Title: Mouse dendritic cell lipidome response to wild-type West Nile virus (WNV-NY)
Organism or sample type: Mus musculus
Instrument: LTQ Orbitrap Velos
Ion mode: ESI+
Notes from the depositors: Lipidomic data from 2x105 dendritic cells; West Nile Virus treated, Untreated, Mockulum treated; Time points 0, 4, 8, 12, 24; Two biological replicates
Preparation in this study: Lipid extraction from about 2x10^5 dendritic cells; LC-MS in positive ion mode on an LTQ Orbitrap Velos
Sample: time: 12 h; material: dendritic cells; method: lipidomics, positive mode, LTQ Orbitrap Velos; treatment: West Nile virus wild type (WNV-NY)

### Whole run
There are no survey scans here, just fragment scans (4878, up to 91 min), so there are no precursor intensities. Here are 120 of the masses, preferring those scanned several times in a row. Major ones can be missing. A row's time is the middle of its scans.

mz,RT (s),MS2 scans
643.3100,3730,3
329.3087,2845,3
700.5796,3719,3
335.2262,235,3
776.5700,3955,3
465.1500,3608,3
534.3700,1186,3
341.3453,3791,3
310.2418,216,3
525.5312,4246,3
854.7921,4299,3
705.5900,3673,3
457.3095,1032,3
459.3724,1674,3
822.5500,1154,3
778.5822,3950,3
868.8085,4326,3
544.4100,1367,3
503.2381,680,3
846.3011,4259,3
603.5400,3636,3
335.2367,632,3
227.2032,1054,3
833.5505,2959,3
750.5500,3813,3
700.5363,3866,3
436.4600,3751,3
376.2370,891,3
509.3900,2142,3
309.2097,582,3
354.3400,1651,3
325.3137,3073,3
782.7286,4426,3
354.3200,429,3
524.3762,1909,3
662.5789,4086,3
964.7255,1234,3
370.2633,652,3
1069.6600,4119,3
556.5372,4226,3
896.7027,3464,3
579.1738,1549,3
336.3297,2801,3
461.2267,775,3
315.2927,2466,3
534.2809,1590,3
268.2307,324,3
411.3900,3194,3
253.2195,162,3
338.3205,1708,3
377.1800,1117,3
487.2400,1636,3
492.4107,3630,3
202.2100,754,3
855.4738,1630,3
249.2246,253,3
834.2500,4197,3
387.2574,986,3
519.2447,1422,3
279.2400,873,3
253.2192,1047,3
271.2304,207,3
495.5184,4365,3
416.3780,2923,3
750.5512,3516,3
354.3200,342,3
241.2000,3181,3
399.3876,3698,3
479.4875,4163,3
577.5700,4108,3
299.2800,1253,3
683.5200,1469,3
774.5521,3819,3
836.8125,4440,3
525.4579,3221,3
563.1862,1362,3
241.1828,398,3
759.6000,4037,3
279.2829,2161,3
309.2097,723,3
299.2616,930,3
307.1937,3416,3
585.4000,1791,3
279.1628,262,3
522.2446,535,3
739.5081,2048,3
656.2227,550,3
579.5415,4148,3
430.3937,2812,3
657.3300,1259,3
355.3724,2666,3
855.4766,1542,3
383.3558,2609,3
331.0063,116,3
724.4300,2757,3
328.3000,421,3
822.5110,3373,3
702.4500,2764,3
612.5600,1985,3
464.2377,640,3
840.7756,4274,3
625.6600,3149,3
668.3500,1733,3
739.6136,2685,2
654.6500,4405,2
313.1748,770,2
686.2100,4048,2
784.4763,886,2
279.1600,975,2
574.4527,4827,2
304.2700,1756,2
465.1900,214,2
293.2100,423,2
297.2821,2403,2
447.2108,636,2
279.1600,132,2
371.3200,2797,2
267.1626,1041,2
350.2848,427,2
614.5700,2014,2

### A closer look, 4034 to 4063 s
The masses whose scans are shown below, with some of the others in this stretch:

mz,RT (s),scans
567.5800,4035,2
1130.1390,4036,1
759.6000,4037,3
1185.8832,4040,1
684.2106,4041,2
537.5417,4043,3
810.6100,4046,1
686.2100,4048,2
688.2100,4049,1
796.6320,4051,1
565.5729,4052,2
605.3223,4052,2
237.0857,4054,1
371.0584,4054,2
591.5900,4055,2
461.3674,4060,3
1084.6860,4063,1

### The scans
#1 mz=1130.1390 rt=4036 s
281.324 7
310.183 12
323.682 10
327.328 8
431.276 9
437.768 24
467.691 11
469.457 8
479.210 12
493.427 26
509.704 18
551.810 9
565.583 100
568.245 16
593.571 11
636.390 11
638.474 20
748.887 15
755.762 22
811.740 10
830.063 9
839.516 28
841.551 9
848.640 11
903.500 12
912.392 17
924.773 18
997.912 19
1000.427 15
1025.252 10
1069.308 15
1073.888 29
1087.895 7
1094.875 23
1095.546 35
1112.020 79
Ion formula probably C72H145N4O4+. This ion alone may not settle the call.

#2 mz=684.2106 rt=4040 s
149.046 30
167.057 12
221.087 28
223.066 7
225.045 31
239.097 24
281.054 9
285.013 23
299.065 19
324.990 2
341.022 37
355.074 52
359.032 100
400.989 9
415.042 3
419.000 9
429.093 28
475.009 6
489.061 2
Likely siloxane background ion. Confidence 0.95.

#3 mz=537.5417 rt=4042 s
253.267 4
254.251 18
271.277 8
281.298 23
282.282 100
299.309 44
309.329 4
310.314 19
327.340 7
C34H69N2O2+; most likely C34H68N2O2 as [M+H]+. No structure assigned. Confidence 0.99. Likely class: Fatty Acyls.
Peaks:
  253.267 C16H33N2+
  254.251 C16H32NO+
  271.277 C16H35N2O+
  281.298 C18H37N2+
  282.282 C18H36NO+
  299.309 C18H39N2O+
  309.329 C20H41N2+
  310.314 C20H40NO+
  327.340 C20H43N2O+

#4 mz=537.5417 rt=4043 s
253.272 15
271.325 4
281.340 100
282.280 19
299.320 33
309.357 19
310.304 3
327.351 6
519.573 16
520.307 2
The ion is C34H69N2O2+. A better scan would help confirm this. Much of the strong signal is not assigned to this ion.

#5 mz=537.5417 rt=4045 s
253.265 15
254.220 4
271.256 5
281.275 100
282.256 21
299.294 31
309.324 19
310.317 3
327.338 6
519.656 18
Tentatively N-[2-(hexadecanoylamino)ethyl]hexadecanamide, CCCCCCCCCCCCCCCC(=O)NCCNC(=O)CCCCCCCCCCCCCCC or a related isomer (C34H68N2O2, [M+H]+). Confidence 0.52. Likely class: Fatty Acyls. A better scan would help confirm this.
Peaks:
  253.265 C16H33N2+
  299.294 C19H39O2+
  327.338 C20H43N2O+

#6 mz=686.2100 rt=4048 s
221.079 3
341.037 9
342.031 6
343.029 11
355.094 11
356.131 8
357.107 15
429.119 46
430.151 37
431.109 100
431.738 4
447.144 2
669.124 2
Likely siloxane background ion. A better scan would help confirm this. Confidence 0.93.

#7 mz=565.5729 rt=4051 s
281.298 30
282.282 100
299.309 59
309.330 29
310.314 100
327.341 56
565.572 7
Likely N-[2-(hexadecanoylamino)ethyl]octadecanamide, CCCCCCCCCCCCCCCCCC(=O)NCCNC(=O)CCCCCCCCCCCCCCC or a close isomer (C36H72N2O2, [M+H]+). Confidence 0.73. Likely class: Fatty Acyls.
Peaks:
  281.298 C18H37N2+
  282.282 C18H36NO+
  299.309 C18H39N2O+
  309.330 C20H41N2+
  310.314 C20H40NO+
  327.341 C20H43N2O+
  565.572 precursor

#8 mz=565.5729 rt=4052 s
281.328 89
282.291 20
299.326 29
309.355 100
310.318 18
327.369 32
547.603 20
The ion is C36H73N2O2+. A better scan would help confirm this. Much of the strong signal is not assigned to this ion.

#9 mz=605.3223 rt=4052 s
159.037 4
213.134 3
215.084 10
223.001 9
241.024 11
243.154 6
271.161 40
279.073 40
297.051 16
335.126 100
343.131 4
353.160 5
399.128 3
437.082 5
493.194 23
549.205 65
The ion is C33H51O6P2+. A better scan would help confirm this.

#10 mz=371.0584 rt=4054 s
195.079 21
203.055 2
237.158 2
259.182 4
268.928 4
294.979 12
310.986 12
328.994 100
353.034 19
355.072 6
Likely inorganic or metal-containing ion. A better scan would help confirm this. Confidence 0.76.

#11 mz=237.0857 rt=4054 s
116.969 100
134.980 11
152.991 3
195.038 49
Likely calcium adduct ion: CaC8H21O3S+. Confidence 0.93.

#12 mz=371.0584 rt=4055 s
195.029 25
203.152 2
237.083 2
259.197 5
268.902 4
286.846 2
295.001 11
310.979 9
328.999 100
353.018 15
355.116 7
Likely inorganic or metal-containing ion. A better scan would help confirm this. Confidence 0.75.

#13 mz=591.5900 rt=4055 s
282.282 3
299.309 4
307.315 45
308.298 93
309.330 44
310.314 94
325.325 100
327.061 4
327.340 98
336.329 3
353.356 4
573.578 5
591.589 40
Tentatively N-[2-[[(Z)-octadec-9-enoyl]amino]ethyl]octadecanamide, CCCCCCCCC=CCCCCCCCC(=O)NCCNC(=O)CCCCCCCCCCCCCCCCC or a related isomer (C38H74N2O2, [M+H]+). Confidence 0.63. Likely class: Fatty Acyls.
Peaks:
  307.315 C20H39N2+
  308.298 C20H38NO+
  309.330 C20H41N2+
  310.314 C20H40NO+
  325.325 C20H41N2O+
  327.340 C20H43N2O+
  573.578 C38H73N2O+ loss of H2O
  591.589 precursor

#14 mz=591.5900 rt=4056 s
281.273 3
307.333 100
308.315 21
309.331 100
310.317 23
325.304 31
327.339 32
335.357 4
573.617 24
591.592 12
Tentatively N-[2-[[(Z)-octadec-9-enoyl]amino]ethyl]octadecanamide, CCCCCCCCC=CCCCCCCCC(=O)NCCNC(=O)CCCCCCCCCCCCCCCCC or a related isomer (C38H74N2O2, [M+H]+). Confidence 0.58. Likely class: Fatty Acyls. A better scan would help confirm this.
Peaks:
  309.331 C20H41N2+
  310.317 C20H40NO+
  327.339 C20H43N2O+
  591.592 precursor

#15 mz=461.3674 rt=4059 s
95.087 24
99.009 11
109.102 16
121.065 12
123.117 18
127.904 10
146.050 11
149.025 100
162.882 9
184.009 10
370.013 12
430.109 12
C29H49O4+; most likely C29H48O4 as [M+H]+. No structure assigned. Confidence 0.85. Likely class: Benzene and substituted derivatives.
Peaks:
  95.087 C7H11+
  99.009 C4H3O3+
  109.102 C8H13+
  121.065 C8H9O+
  123.117 C9H15+
  149.025 C8H5O3+
Possible structures for C29H48O4 [M+H]+ (probability):
  1-O-decyl 2-O-undecyl benzene-1,2-dicarboxylate, CCCCCCCCCCCOC(=O)c1ccccc1C(=O)OCCCCCCCCCC: 0.19
  2-henicosoxycarbonylbenzoic acid, CCCCCCCCCCCCCCCCCCCCCOC(=O)c1ccccc1C(=O)O: 0.07
  1-O-decyl 2-O-(9-methyldecyl) benzene-1,2-dicarboxylate, CCCCCCCCCCOC(=O)c1ccccc1C(=O)OCCCCCCCCC(C)C: 0.03
  other: 0.71

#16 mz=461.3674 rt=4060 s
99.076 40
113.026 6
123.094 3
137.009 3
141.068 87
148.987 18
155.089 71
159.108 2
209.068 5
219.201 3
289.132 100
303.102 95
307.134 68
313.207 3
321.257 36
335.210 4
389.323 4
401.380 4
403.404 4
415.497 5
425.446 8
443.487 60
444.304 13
The ion is C29H49O4+. A better scan would help confirm this. Much of the strong signal is not assigned to this ion.

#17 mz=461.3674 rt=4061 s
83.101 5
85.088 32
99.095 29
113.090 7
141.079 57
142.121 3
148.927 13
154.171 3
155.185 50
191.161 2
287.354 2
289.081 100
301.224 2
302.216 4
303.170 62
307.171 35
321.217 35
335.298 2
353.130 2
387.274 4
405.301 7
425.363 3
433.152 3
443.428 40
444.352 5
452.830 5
The ion is C29H49O4+. A better scan would help confirm this. Much of the strong signal is not assigned to this ion.

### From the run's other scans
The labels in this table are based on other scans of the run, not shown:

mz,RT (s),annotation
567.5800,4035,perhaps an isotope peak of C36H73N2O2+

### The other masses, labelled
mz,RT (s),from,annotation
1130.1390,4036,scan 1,tentatively C72H145N4O4+
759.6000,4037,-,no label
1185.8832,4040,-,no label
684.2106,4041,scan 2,probably a siloxane background ion
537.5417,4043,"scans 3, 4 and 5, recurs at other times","tentatively N-[2-(hexadecanoylamino)ethyl]hexadecanamide or an isomer, C34H68N2O2 [M+H]+, usually a lab contaminant (perhaps background, or a peak's tail)"
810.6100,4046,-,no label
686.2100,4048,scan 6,probably a siloxane background ion
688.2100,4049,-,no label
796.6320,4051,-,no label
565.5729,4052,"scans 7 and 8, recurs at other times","likely N-[2-(hexadecanoylamino)ethyl]octadecanamide or an isomer, C36H72N2O2 [M+H]+, usually a lab contaminant (perhaps background, or a peak's tail)"
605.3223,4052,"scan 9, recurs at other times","probably C33H51O6P2+ (perhaps background, or a peak's tail)"
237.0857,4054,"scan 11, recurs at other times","probably a calcium adduct ion (perhaps background, or a peak's tail)"
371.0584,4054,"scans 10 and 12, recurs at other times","probably an inorganic or metal-containing ion (perhaps background, or a peak's tail)"
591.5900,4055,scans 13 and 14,"tentatively N-[2-[[(Z)-octadec-9-enoyl]amino]ethyl]octadecanamide or an isomer, C38H74N2O2 [M+H]+, usually a lab contaminant"
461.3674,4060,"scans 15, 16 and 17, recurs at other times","probably C29H48O4 [M+H]+ (perhaps background, or a peak's tail)"
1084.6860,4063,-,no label